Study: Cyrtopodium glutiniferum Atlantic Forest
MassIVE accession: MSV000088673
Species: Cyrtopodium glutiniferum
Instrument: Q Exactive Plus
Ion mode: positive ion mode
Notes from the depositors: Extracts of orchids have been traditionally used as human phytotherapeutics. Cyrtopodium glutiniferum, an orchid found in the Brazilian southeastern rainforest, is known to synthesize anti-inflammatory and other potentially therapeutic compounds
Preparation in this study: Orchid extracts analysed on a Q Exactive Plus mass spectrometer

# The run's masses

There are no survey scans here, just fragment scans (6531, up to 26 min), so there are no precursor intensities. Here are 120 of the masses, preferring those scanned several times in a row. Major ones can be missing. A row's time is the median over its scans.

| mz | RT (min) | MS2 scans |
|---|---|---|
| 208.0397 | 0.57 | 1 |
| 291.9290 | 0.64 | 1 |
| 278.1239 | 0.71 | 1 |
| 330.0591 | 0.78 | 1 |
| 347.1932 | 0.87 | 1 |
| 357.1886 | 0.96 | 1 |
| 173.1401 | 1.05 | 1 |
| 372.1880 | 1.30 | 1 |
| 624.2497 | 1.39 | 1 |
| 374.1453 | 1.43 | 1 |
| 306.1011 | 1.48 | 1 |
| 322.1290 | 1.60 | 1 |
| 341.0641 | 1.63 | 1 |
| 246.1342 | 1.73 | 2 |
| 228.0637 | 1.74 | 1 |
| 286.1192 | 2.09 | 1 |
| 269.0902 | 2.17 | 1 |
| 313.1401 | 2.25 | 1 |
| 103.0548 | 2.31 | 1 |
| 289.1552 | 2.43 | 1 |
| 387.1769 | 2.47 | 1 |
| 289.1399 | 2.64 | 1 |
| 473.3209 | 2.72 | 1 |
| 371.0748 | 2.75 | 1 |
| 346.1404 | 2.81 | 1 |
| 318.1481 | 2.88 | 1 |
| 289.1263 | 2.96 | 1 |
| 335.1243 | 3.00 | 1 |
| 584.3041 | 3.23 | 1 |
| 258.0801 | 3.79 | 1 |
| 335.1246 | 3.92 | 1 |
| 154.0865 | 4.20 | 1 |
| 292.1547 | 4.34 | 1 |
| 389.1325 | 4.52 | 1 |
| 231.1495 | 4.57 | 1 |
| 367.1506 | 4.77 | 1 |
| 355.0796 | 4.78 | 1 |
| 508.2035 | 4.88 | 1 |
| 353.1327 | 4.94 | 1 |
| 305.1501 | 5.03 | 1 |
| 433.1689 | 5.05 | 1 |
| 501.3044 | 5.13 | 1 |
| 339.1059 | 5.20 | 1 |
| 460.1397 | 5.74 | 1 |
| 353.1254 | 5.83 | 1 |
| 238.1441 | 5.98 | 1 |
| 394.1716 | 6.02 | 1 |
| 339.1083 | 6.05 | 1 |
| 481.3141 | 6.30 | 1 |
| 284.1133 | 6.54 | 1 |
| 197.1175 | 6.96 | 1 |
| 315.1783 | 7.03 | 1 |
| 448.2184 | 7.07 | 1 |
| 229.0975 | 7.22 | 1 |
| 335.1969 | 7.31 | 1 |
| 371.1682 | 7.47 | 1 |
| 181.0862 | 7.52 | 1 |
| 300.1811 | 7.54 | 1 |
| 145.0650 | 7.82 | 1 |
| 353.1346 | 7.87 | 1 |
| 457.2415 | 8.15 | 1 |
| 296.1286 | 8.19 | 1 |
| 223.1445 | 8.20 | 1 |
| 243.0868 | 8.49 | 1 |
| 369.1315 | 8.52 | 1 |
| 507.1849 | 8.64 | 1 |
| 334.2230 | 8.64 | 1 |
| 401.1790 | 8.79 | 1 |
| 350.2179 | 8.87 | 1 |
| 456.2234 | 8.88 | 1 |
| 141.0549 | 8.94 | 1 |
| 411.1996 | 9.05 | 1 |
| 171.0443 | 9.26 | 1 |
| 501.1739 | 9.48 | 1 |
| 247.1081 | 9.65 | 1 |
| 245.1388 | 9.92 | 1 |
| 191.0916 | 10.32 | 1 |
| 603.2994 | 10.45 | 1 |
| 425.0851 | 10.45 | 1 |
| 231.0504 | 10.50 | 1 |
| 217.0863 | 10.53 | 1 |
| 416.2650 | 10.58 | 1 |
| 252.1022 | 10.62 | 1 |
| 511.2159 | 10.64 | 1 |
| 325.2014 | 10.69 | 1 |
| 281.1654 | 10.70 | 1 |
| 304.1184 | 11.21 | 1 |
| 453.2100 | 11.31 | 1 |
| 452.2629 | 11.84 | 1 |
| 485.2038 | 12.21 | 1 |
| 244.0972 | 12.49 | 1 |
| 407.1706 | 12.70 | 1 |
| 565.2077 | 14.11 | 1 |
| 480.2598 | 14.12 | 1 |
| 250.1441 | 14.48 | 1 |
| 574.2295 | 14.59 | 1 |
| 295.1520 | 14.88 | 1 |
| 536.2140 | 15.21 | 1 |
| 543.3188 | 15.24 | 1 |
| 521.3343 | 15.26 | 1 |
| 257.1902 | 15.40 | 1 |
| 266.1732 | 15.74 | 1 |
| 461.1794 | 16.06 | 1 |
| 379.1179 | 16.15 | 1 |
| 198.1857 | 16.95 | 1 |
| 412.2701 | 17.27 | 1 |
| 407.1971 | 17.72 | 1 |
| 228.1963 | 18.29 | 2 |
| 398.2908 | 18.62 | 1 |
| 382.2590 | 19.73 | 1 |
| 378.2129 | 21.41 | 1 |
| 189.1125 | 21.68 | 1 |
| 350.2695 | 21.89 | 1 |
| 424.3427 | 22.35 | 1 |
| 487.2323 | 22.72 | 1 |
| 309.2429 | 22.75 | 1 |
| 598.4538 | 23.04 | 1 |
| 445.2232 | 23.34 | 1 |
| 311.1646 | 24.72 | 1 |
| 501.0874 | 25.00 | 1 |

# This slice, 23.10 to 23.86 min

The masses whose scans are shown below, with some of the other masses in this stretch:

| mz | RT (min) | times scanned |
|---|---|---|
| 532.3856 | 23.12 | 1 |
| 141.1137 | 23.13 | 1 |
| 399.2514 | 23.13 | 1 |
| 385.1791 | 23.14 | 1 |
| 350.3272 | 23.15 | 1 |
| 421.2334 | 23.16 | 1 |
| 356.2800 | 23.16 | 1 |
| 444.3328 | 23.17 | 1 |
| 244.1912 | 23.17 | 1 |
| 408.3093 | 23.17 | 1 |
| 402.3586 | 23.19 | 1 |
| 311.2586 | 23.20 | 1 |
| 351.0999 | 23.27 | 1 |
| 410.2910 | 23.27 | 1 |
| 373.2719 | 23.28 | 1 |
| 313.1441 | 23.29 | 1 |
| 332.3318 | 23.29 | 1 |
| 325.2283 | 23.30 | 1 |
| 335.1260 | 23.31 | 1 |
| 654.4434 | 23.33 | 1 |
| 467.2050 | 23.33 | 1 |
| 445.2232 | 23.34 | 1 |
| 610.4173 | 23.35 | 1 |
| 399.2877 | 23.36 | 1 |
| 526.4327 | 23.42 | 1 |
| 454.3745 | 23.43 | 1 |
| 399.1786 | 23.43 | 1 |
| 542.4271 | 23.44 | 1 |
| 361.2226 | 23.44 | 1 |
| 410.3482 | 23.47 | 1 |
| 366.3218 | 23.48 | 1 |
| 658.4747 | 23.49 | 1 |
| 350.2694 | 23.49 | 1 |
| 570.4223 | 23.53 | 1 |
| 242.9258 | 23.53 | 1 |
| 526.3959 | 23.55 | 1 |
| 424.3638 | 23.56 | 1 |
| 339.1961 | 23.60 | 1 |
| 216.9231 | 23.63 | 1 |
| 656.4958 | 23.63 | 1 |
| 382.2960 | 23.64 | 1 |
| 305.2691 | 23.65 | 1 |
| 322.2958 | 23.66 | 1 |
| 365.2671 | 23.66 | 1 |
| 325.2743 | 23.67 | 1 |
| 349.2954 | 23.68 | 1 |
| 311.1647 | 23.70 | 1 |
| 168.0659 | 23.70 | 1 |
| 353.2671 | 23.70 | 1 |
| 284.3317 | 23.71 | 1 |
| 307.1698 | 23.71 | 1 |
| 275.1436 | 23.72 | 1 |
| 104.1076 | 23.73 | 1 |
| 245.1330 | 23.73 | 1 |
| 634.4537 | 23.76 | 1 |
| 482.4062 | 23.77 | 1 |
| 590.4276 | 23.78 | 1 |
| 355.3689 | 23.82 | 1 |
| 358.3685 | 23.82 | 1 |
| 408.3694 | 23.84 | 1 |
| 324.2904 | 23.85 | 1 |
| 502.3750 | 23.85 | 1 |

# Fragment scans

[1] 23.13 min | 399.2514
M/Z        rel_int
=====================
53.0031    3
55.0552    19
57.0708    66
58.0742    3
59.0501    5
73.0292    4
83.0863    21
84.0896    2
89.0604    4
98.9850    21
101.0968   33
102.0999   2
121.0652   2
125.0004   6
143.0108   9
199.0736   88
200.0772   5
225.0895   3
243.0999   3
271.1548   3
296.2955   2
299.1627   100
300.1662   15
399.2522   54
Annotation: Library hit: Tri(butoxyethyl)phosphate; C18H39O7P; [M+H]+; CCCCOCCOP(=O)(OCCOCCCC)OCCOCCCC. (Organic acids and derivatives / Organic phosphoric acids and derivatives).
Fragment ions: m/z 399.2522 C18H40O7P+ (precursor) | m/z 299.1627 C12H28O6P+ | m/z 243.0999 C8H20O6P+ | m/z 225.0895 C8H18O5P+ | m/z 199.0736 C6H16O5P+ | m/z 143.0108 C2H8O5P+ | m/z 125.0004 C2H6O4P+ | m/z 101.0968 C6H13O+ | m/z 98.9850 H4O4P+ | m/z 89.0604 C4H9O2+ | m/z 83.0863 C6H11+ | m/z 59.0501 C3H7O+ | m/z 57.0708 C4H9+ | m/z 55.0552 C4H7+

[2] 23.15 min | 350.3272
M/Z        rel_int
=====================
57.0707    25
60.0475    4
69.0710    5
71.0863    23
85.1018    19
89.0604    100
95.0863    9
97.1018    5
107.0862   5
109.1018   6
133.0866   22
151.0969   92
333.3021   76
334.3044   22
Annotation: Likely formula C19H40O4 ([M+NH4]+, ion C19H44NO4+). Class: Organooxygen compounds.
Fragment ions: m/z 333.3021 C19H41O4+ | m/z 151.0969 C6H15O4+ | m/z 109.1018 C8H13+ | m/z 107.0862 C8H11+ | m/z 97.1018 C7H13+ | m/z 95.0863 C7H11+ | m/z 85.1018 C6H13+ | m/z 71.0863 C5H11+ | m/z 69.0710 C5H9+ | m/z 57.0707 C4H9+
Chance of each structure for C19H40O4 [M+NH4]+: 2-[2-(2-tridecoxyethoxy)ethoxy]ethanol, CCCCCCCCCCCCCOCCOCCOCCO (0.56) | 2-[2-[2-(11-methyldodecoxy)ethoxy]ethoxy]ethanol, CC(C)CCCCCCCCCCOCCOCCOCCO (0.07) | not listed (0.37)

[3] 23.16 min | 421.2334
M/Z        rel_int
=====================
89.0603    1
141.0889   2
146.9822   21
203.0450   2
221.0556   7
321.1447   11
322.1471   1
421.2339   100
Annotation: Comes out with scan 1, and the two masses fit one molecule, C18H39O7P, as [M+H]+ there and [M+Na]+ here. That would make the ion C18H39NaO7P+.
Fragment ions: m/z 421.2339 C18H39NaO7P+ (precursor) | m/z 321.1447 C12H27NaO6P+ | m/z 221.0556 C6H15NaO5P+ | m/z 203.0450 C6H13NaO4P+ | m/z 146.9822 C2H5NaO4P+ | m/z 141.0889 C6H14NaO2+ | m/z 89.0603 C4H9O2+
Chance of each structure for C18H39O7P [M+Na]+: Tri(butoxyethyl)phosphate, CCCCOCCOP(=O)(OCCOCCCC)OCCOCCCC (0.17) | not listed (0.83)

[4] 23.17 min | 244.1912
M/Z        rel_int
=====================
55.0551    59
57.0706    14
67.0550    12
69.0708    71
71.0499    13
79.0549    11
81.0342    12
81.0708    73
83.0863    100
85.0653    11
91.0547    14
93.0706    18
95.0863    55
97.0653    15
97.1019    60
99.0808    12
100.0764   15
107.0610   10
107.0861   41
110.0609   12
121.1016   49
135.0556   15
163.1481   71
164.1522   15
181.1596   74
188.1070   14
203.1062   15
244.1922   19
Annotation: Likely formula C13H25NO3 ([M+H]+, ion C13H26NO3+). Class: Fatty Acyls.
Fragment ions: m/z 244.1922 C13H26NO3+ (precursor) | m/z 181.1596 C12H21O+ | m/z 163.1481 C12H19+ | m/z 121.1016 C9H13+ | m/z 110.0609 C6H8NO+ | m/z 107.0861 C8H11+ | m/z 100.0764 C5H10NO+ | m/z 99.0808 C6H11O+ | m/z 97.1019 C7H13+ | m/z 97.0653 C6H9O+ | m/z 95.0863 C7H11+ | m/z 93.0706 C7H9+ | m/z 91.0547 C7H7+ | m/z 85.0653 C5H9O+ | m/z 83.0863 C6H11+ | m/z 81.0708 C6H9+ | m/z 81.0342 C5H5O+ | m/z 79.0549 C6H7+ | m/z 71.0499 C4H7O+ | m/z 69.0708 C5H9+ | m/z 67.0550 C5H7+ | m/z 57.0706 C4H9+ | m/z 55.0551 C4H7+
Chance of each structure for C13H25NO3 [M+H]+: 13-amino-13-oxotridecanoic acid, NC(=O)CCCCCCCCCCCC(=O)O (in silico) (0.13) | not listed (0.87)

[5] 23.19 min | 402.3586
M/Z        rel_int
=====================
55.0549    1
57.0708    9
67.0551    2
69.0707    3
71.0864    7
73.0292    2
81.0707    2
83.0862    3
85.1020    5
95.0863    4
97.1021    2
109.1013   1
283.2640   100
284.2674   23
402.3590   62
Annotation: Ion formula C23H48NO4+; adduct and structure open.
Fragment ions: m/z 402.3590 C23H48NO4+ (precursor) | m/z 283.2640 C18H35O2+ | m/z 95.0863 C7H11+ | m/z 85.1020 C6H13+ | m/z 71.0864 C5H11+ | m/z 57.0708 C4H9+
Chance of each structure for C23H48NO4 [M]+: 2-hexadecanoyloxyethyl-bis(2-hydroxyethyl)-methylazanium, CCCCCCCCCCCCCCCC(=O)OCC[N+](C)(CCO)CCO (0.37) | not listed (0.63)

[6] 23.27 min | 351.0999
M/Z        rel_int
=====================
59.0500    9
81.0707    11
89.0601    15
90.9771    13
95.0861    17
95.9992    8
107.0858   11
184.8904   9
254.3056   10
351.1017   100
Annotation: Likely formula C19H20O4 ([M+K]+, ion C19H20KO4+). Another ion of the same compound would help confirm this.
Fragment ions: m/z 351.1017 C19H20KO4+ (precursor) | m/z 107.0858 C8H11+ | m/z 95.0861 C7H11+ | m/z 81.0707 C6H9+ | m/z 59.0500 C3H7O+

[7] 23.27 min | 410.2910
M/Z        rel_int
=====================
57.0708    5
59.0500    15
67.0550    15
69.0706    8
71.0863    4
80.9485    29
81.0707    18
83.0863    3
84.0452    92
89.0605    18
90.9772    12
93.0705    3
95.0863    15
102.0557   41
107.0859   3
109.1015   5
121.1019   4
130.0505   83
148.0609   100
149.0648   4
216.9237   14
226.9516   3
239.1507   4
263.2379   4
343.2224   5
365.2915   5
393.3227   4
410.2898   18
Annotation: Likely formula C23H39NO5 ([M+H]+, ion C23H40NO5+). Class: Carboxylic acids and derivatives.
Fragment ions: m/z 410.2898 C23H40NO5+ (precursor) | m/z 263.2379 C18H31O+ | m/z 148.0609 C5H10NO4+ | m/z 130.0505 C5H8NO3+ | m/z 121.1019 C9H13+ | m/z 109.1015 C8H13+ | m/z 102.0557 C4H8NO2+ | m/z 95.0863 C7H11+ | m/z 84.0452 C4H6NO+ | m/z 81.0707 C6H9+ | m/z 71.0863 C5H11+ | m/z 69.0706 C5H9+ | m/z 67.0550 C5H7+ | m/z 59.0500 C3H7O+ | m/z 57.0708 C4H9+

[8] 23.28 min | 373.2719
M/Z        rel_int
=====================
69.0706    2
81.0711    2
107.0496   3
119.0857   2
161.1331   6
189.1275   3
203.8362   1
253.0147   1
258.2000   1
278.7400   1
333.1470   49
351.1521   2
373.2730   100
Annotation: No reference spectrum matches. Formula: undetermined. Small ions: 161.1331 C12H17+, 107.0496 C7H7O+.

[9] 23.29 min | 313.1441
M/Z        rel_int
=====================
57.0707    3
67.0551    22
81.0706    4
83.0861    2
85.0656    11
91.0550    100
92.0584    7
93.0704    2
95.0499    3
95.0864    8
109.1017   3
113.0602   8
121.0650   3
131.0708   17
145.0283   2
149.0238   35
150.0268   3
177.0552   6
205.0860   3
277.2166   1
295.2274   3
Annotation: Comes out with scan 6, and the two masses fit one molecule, C19H20O4, as [M+K]+ there and [M+H]+ here. That would make the ion C19H21O4+.
Fragment ions: m/z 177.0552 C10H9O3+ | m/z 149.0238 C8H5O3+ | m/z 131.0708 C6H11O3+ | m/z 113.0602 C6H9O2+ | m/z 95.0864 C7H11+ | m/z 91.0550 C7H7+ | m/z 85.0656 C5H9O+ | m/z 81.0706 C6H9+ | m/z 67.0551 C5H7+
Chance of each structure for C19H20O4 [M+H]+: Benzyl butyl phthalate, CCCCOC(=O)c1ccccc1C(=O)OCc1ccccc1 (0.45) | not listed (0.55)

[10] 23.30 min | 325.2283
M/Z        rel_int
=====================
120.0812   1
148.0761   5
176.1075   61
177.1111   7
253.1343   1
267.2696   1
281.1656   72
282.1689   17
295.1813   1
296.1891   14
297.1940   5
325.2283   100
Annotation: Ion formula C21H29N2O+; adduct and structure open. Class: Benzene and substituted derivatives.
Fragment ions: m/z 325.2283 C21H29N2O+ (precursor) | m/z 296.1891 C19H24N2O+• | m/z 281.1656 C18H21N2O+ | m/z 176.1075 C11H14NO+ | m/z 148.0761 C9H10NO+

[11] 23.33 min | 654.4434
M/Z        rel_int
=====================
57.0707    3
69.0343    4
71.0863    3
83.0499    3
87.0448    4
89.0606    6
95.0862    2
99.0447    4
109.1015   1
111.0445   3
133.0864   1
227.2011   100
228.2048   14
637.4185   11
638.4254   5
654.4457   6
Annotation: Likely formula C32H60O12 ([M+NH4]+, ion C32H64NO12+).
Fragment ions: m/z 654.4457 C32H64NO12+ (precursor) | m/z 637.4185 C32H61O12+ | m/z 227.2011 C14H27O2+ | m/z 99.0447 C5H7O2+ | m/z 89.0606 C4H9O2+
Chance of each structure for C32H60O12 [M+NH4]+: CCCCCCCCCCCC(=O)OCCOCCOCCOCCOCCOCCOCCOC(=O)CCCCC(=O)O (0.10) | CCCCCCCCCCCC(=O)OCCOCCOCCOCCOCCOCCOCCOC1COC2C(O)COC12 (in silico) (0.03) | not listed (0.87)

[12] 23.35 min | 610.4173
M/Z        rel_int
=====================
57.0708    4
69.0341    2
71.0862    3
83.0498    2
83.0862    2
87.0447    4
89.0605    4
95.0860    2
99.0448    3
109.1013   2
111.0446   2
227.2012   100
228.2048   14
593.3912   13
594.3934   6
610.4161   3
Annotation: Likely formula C30H56O11 ([M+NH4]+, ion C30H60NO11+).
Fragment ions: m/z 610.4161 C30H60NO11+ (precursor) | m/z 593.3912 C30H57O11+ | m/z 227.2012 C14H27O2+
Chance of each structure for C30H56O11 [M+NH4]+: CCCCCCCCCCCC(=O)OCCOCCOCCOCCOCCOCCOC(=O)CCCCC(=O)O (0.16) | not listed (0.84)

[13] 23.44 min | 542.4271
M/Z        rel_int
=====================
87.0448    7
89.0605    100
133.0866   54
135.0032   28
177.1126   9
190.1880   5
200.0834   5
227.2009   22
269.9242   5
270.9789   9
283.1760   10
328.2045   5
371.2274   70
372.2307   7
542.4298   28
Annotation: Likely formula C27H56O9 ([M+NH4]+, ion C27H60NO9+). Class: Organooxygen compounds.
Fragment ions: m/z 542.4298 C27H60NO9+ (precursor) | m/z 283.1760 C12H27O7+ | m/z 227.2009 C14H27O2+ | m/z 177.1126 C8H17O4+ | m/z 133.0866 C6H13O3+ | m/z 89.0605 C4H9O2+ | m/z 87.0448 C4H7O2+
Chance of each structure for C27H56O9 [M+NH4]+: CCCCCCCCCCCOCCOCCOCCOCCOCCOCCOCCOCCO (0.18) | CCCCCCCCCC(C)OCCOCCOCCOCCOCCOCCOCCOCCO (in silico) (0.10) | CCCCCCCCC(CC)OCCOCCOCCOCCOCCOCCOCCOCCO (in silico) (0.04) | not listed (0.68)

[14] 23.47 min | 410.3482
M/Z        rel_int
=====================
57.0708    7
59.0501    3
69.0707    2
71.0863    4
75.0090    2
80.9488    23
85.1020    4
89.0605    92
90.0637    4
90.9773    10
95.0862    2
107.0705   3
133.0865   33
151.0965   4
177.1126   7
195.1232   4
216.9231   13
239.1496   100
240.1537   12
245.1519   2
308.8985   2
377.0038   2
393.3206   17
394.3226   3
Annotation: Tentatively 2-[2-[2-[2-(2-undecoxyethoxy)ethoxy]ethoxy]ethoxy]ethanol, CCCCCCCCCCCOCCOCCOCCOCCOCCO or a related isomer (C21H44O6, [M+NH4]+). Class: Organooxygen compounds.
Fragment ions: m/z 239.1496 C10H23O6+ | m/z 195.1232 C8H19O5+ | m/z 57.0708 C4H9+

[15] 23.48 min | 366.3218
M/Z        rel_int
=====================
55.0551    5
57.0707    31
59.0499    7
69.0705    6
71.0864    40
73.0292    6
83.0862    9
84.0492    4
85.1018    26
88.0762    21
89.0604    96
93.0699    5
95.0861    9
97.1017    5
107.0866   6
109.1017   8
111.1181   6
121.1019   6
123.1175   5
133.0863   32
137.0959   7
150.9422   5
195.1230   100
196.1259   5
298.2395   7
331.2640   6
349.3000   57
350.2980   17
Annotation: Ion formula C19H44NO5+; adduct and structure open. Class: Organooxygen compounds.
Fragment ions: m/z 195.1230 C8H19O5+ | m/z 137.0959 C9H13O+ | m/z 123.1175 C9H15+ | m/z 121.1019 C9H13+ | m/z 111.1181 C8H15+ | m/z 109.1017 C8H13+ | m/z 107.0866 C8H11+ | m/z 97.1017 C7H13+ | m/z 95.0861 C7H11+ | m/z 93.0699 C7H9+ | m/z 85.1018 C6H13+ | m/z 83.0862 C6H11+ | m/z 73.0292 C3H5O2+ | m/z 71.0864 C5H11+ | m/z 69.0705 C5H9+ | m/z 59.0499 C3H7O+ | m/z 57.0707 C4H9+ | m/z 55.0551 C4H7+

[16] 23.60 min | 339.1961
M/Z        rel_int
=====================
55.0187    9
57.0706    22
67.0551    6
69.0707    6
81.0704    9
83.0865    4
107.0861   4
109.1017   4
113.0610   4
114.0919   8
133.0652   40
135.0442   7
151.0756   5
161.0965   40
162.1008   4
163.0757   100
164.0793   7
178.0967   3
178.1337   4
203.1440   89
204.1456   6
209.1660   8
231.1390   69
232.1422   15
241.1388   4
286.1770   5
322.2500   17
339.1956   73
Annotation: Likely formula C22H26O3 ([M+H]+, ion C22H27O3+).
Fragment ions: m/z 339.1956 C22H27O3+ (precursor) | m/z 231.1390 C15H19O2+ | m/z 203.1440 C14H19O+ | m/z 163.0757 C10H11O2+ | m/z 161.0965 C11H13O+ | m/z 151.0756 C9H11O2+ | m/z 135.0442 C8H7O2+ | m/z 133.0652 C9H9O+ | m/z 109.1017 C8H13+ | m/z 107.0861 C8H11+ | m/z 83.0865 C6H11+ | m/z 81.0704 C6H9+ | m/z 69.0707 C5H9+ | m/z 67.0551 C5H7+ | m/z 57.0706 C4H9+ | m/z 55.0187 C3H3O+

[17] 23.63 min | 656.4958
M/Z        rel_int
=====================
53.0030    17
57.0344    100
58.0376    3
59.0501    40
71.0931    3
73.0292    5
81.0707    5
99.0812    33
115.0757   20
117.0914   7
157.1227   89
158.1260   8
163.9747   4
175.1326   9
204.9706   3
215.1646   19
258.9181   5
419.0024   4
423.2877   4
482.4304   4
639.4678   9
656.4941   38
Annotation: Likely formula C33H66O11 ([M+NH4]+, ion C33H70NO11+). Class: Organooxygen compounds.
Fragment ions: m/z 656.4941 C33H70NO11+ (precursor) | m/z 215.1646 C12H23O3+ | m/z 157.1227 C9H17O2+ | m/z 117.0914 C6H13O2+ | m/z 115.0757 C6H11O2+ | m/z 99.0812 C6H11O+ | m/z 81.0707 C6H9+ | m/z 73.0292 C3H5O2+ | m/z 59.0501 C3H7O+ | m/z 57.0344 C3H5O+ | m/z 53.0030 C3HO+
Chance of each structure for C33H66O11 [M+NH4]+: C=CCOCC(C)OCC(C)OCC(C)OCC(C)OCC(C)OCC(C)OCC(C)OCC(C)OCC(C)OCC(C)O (in silico) (0.10) | C=CCOC(C)COC(C)COC(C)COC(C)COC(C)COC(C)COC(C)COC(C)COC(C)COC(C)CO (in silico) (0.08) | CCC(C)(C)C(=O)OCC(C)OCC(C)OCC(C)OCC(C)OCC(C)OCC(C)OCC(C)OCC(C)OCC(C)O (0.03) | C=CCOCCCOCCCOCCCOCCCOCCCOCCCOCCCOCCCOCCCOCC(C)O (0.03) | not listed (0.76)

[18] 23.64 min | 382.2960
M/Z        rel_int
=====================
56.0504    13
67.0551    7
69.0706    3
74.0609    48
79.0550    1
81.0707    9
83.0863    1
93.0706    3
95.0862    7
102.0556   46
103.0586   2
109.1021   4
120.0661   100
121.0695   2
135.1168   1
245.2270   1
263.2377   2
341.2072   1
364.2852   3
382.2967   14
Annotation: Ion formula C22H40NO4+; adduct and structure open.
Fragment ions: m/z 382.2967 C22H40NO4+ (precursor) | m/z 120.0661 C4H10NO3+ | m/z 109.1021 C8H13+ | m/z 102.0556 C4H8NO2+ | m/z 95.0862 C7H11+ | m/z 81.0707 C6H9+ | m/z 74.0609 C3H8NO+ | m/z 67.0551 C5H7+ | m/z 56.0504 C3H6N+

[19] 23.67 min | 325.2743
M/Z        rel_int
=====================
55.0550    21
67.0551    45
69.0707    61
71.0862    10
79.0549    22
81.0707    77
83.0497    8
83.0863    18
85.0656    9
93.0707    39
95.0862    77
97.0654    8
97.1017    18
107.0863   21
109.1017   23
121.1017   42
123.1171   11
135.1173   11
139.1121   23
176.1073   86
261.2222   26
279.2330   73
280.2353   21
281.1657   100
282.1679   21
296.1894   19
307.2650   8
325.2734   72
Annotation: Ion formula C20H37O3+; adduct and structure open.
Fragment ions: m/z 325.2734 C20H37O3+ (precursor) | m/z 307.2650 C20H35O2+ | m/z 279.2330 C18H31O2+ | m/z 261.2222 C18H29O+ | m/z 139.1121 C9H15O+ | m/z 135.1173 C10H15+ | m/z 123.1171 C9H15+ | m/z 121.1017 C9H13+ | m/z 109.1017 C8H13+ | m/z 107.0863 C8H11+ | m/z 97.1017 C7H13+ | m/z 97.0654 C6H9O+ | m/z 95.0862 C7H11+ | m/z 93.0707 C7H9+ | m/z 85.0656 C5H9O+ | m/z 83.0863 C6H11+ | m/z 83.0497 C5H7O+ | m/z 81.0707 C6H9+ | m/z 79.0549 C6H7+ | m/z 71.0862 C5H11+ | m/z 69.0707 C5H9+ | m/z 67.0551 C5H7+ | m/z 55.0550 C4H7+

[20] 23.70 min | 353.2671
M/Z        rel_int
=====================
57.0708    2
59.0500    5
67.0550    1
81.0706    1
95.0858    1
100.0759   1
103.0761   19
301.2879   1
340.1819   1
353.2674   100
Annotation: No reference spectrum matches. Formula: undetermined. Small ions: 103.0761 C5H11O2+, 100.0759 C5H10NO+, 95.0858 C7H11+, 81.0706 C6H9+, 67.0550 C5H7+.

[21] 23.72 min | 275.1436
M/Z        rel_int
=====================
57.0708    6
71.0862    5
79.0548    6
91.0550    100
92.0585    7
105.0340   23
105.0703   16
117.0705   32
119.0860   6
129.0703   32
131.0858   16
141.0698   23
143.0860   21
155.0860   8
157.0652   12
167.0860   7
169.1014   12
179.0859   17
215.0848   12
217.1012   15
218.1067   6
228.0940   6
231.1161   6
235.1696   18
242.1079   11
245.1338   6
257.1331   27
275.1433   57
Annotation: Ion formula C20H19O+; adduct and structure open.
Fragment ions: m/z 275.1433 C20H19O+ (precursor) | m/z 257.1331 C20H17+ | m/z 245.1338 C19H17+ | m/z 179.0859 C14H11+ | m/z 169.1014 C13H13+ | m/z 167.0860 C13H11+ | m/z 157.0652 C11H9O+ | m/z 155.0860 C12H11+ | m/z 143.0860 C11H11+ | m/z 141.0698 C11H9+ | m/z 131.0858 C10H11+ | m/z 129.0703 C10H9+ | m/z 119.0860 C9H11+ | m/z 117.0705 C9H9+ | m/z 105.0703 C8H9+ | m/z 105.0340 C7H5O+ | m/z 91.0550 C7H7+ | m/z 79.0548 C6H7+ | m/z 71.0862 C5H11+ | m/z 57.0708 C4H9+

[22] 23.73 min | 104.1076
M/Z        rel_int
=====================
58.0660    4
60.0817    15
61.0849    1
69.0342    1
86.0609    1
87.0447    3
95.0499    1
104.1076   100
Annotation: Ion formula C5H14NO+; adduct and structure open. Class: Organonitrogen compounds. May be an in-source fragment.
Fragment ions: m/z 104.1076 C5H14NO+ (precursor) | m/z 60.0817 C3H10N+ | m/z 58.0660 C3H8N+

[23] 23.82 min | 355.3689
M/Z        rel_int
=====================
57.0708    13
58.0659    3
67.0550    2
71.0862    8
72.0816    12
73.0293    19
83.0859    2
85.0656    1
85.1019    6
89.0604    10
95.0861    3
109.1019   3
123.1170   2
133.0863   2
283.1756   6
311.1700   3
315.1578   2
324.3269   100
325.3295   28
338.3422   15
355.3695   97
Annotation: Likely formula C22H46N2O ([M+H]+, ion C22H47N2O+).
Fragment ions: m/z 355.3695 C22H47N2O+ (precursor) | m/z 324.3269 C21H42NO+ | m/z 85.1019 C6H13+ | m/z 72.0816 C4H10N+ | m/z 71.0862 C5H11+ | m/z 57.0708 C4H9+
Chance of each structure for C22H46N2O [M+H]+: N-[3-(methylamino)propyl]octadecanamide, CCCCCCCCCCCCCCCCCC(=O)NCCCNC (0.34) | not listed (0.66)

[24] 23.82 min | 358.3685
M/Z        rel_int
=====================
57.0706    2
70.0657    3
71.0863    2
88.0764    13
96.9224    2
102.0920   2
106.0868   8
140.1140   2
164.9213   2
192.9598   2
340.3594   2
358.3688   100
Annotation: Ion formula C22H48NO2+; adduct and structure open.
Fragment ions: m/z 358.3688 C22H48NO2+ (precursor) | m/z 340.3594 C22H46NO+ | m/z 71.0863 C5H11+ | m/z 57.0706 C4H9+

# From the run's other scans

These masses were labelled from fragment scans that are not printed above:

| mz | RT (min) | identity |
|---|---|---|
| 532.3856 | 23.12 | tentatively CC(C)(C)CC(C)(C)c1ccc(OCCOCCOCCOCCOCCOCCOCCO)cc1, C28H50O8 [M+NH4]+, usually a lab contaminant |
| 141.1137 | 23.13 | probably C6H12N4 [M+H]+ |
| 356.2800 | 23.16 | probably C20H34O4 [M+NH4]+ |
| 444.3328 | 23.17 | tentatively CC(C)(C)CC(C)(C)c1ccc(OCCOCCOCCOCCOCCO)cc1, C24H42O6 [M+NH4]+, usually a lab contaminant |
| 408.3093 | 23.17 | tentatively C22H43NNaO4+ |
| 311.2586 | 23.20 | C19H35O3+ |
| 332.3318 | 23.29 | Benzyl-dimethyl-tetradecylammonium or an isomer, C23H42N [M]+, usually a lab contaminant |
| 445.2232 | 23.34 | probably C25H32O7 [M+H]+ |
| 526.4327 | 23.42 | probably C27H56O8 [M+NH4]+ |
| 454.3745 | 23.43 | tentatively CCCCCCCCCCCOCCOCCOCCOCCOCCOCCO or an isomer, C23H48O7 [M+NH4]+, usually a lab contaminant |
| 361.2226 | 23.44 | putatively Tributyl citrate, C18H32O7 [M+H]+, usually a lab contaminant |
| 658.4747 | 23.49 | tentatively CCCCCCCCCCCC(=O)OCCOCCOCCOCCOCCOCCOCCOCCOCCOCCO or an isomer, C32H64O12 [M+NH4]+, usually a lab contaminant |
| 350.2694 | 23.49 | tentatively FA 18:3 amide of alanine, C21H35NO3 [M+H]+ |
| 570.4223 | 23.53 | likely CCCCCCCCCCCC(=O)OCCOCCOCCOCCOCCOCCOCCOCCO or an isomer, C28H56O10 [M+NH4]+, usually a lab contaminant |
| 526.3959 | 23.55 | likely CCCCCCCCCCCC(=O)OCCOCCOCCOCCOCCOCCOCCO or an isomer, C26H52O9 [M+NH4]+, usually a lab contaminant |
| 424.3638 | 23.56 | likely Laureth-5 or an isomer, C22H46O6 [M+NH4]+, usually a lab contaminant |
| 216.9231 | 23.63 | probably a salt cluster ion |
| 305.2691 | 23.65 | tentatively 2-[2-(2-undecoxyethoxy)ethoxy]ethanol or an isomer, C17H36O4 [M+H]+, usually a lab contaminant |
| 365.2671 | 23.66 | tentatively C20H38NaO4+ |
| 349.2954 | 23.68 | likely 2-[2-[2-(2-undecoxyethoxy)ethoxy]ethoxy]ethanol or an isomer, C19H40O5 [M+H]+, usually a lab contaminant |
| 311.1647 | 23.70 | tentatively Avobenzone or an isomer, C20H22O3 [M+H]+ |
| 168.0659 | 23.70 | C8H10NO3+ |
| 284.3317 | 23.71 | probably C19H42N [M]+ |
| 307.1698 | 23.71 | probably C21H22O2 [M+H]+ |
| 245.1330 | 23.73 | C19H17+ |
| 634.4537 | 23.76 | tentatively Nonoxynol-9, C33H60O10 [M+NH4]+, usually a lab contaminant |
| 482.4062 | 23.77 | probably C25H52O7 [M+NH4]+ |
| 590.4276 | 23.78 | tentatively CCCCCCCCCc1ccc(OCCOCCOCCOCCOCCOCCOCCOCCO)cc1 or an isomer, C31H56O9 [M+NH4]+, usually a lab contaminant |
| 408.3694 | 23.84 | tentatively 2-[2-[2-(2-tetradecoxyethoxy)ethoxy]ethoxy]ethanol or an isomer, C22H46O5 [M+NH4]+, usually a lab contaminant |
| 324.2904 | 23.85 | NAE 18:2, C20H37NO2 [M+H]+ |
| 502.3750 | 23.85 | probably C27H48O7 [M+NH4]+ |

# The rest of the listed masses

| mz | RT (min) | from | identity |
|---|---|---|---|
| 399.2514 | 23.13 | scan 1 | putatively Tri(butoxyethyl)phosphate, C18H39O7P [M+H]+, usually a lab contaminant |
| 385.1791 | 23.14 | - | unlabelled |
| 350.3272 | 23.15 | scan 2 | probably C19H40O4 [M+NH4]+ |
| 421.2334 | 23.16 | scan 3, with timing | probably [M+Na]+ of the molecule that gives 399.2514 (putatively Tri(butoxyethyl)phosphate), usually a lab contaminant |
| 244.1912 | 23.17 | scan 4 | probably C13H25NO3 [M+H]+ |
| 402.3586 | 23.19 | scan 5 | C23H48NO4+ |
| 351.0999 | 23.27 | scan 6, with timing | probably [M+K]+ of the molecule that gives 313.1441 (C19H20O4) |
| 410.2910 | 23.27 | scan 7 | probably C23H39NO5 [M+H]+ |
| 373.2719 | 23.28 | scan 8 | unlabelled |
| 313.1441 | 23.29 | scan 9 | probably C19H20O4 [M+H]+ |
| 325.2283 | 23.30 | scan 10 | C21H29N2O+ |
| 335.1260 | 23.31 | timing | probably [M+Na]+ of the molecule that gives 313.1441 (C19H20O4) |
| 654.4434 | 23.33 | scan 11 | probably C32H60O12 [M+NH4]+ |
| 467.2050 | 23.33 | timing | probably [M+Na]+ of the molecule that gives 445.2232 (C25H32O7) |
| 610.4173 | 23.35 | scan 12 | probably C30H56O11 [M+NH4]+ |
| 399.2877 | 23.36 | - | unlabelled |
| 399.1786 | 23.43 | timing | probably [M+K]+ of the molecule that gives 361.2226 (putatively Tributyl citrate), usually a lab contaminant |
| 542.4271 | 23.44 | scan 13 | probably C27H56O9 [M+NH4]+ |
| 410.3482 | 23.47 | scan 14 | tentatively 2-[2-[2-[2-(2-undecoxyethoxy)ethoxy]ethoxy]ethoxy]ethanol or an isomer, C21H44O6 [M+NH4]+, usually a lab contaminant |
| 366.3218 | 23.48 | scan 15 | C19H44NO5+ |
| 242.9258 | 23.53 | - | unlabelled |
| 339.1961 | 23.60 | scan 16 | probably C22H26O3 [M+H]+ |
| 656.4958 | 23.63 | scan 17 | probably C33H66O11 [M+NH4]+ |
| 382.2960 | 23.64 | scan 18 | C22H40NO4+ |
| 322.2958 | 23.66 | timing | probably [M+NH4]+ of the molecule that gives 305.2691 (tentatively 2-[2-(2-undecoxyethoxy)ethoxy]ethanol or an isomer), usually a lab contaminant |
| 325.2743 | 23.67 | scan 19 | C20H37O3+ |
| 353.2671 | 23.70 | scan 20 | unlabelled |
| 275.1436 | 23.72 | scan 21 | C20H19O+ |
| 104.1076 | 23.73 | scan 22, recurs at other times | C5H14NO+ (perhaps background, or a peak's tail) |
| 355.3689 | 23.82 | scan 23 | probably C22H46N2O [M+H]+ |
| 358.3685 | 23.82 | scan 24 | C22H48NO2+ |

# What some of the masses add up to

- At 23.13 min, 2 masses probably come from one molecule, putatively Tri(butoxyethyl)phosphate (C18H39O7P), usually a lab contaminant: 399.2514 [M+H]+ and 421.2334 [M+Na]+.
- At 23.29 min, 3 masses probably come from one molecule, C19H20O4: 313.1441 [M+H]+, 335.1260 [M+Na]+ and 351.0999 [M+K]+.
- At 23.34 min, 2 masses probably come from one molecule, C25H32O7: 445.2232 [M+H]+ and 467.2050 [M+Na]+.
- At 23.44 min, 2 masses probably come from one molecule, putatively Tributyl citrate (C18H32O7), usually a lab contaminant: 361.2226 [M+H]+ and 399.1786 [M+K]+.
- At 23.65 min, 2 masses probably come from one molecule, tentatively 2-[2-(2-undecoxyethoxy)ethoxy]ethanol or an isomer (C17H36O4), usually a lab contaminant: 305.2691 [M+H]+ and 322.2958 [M+NH4]+.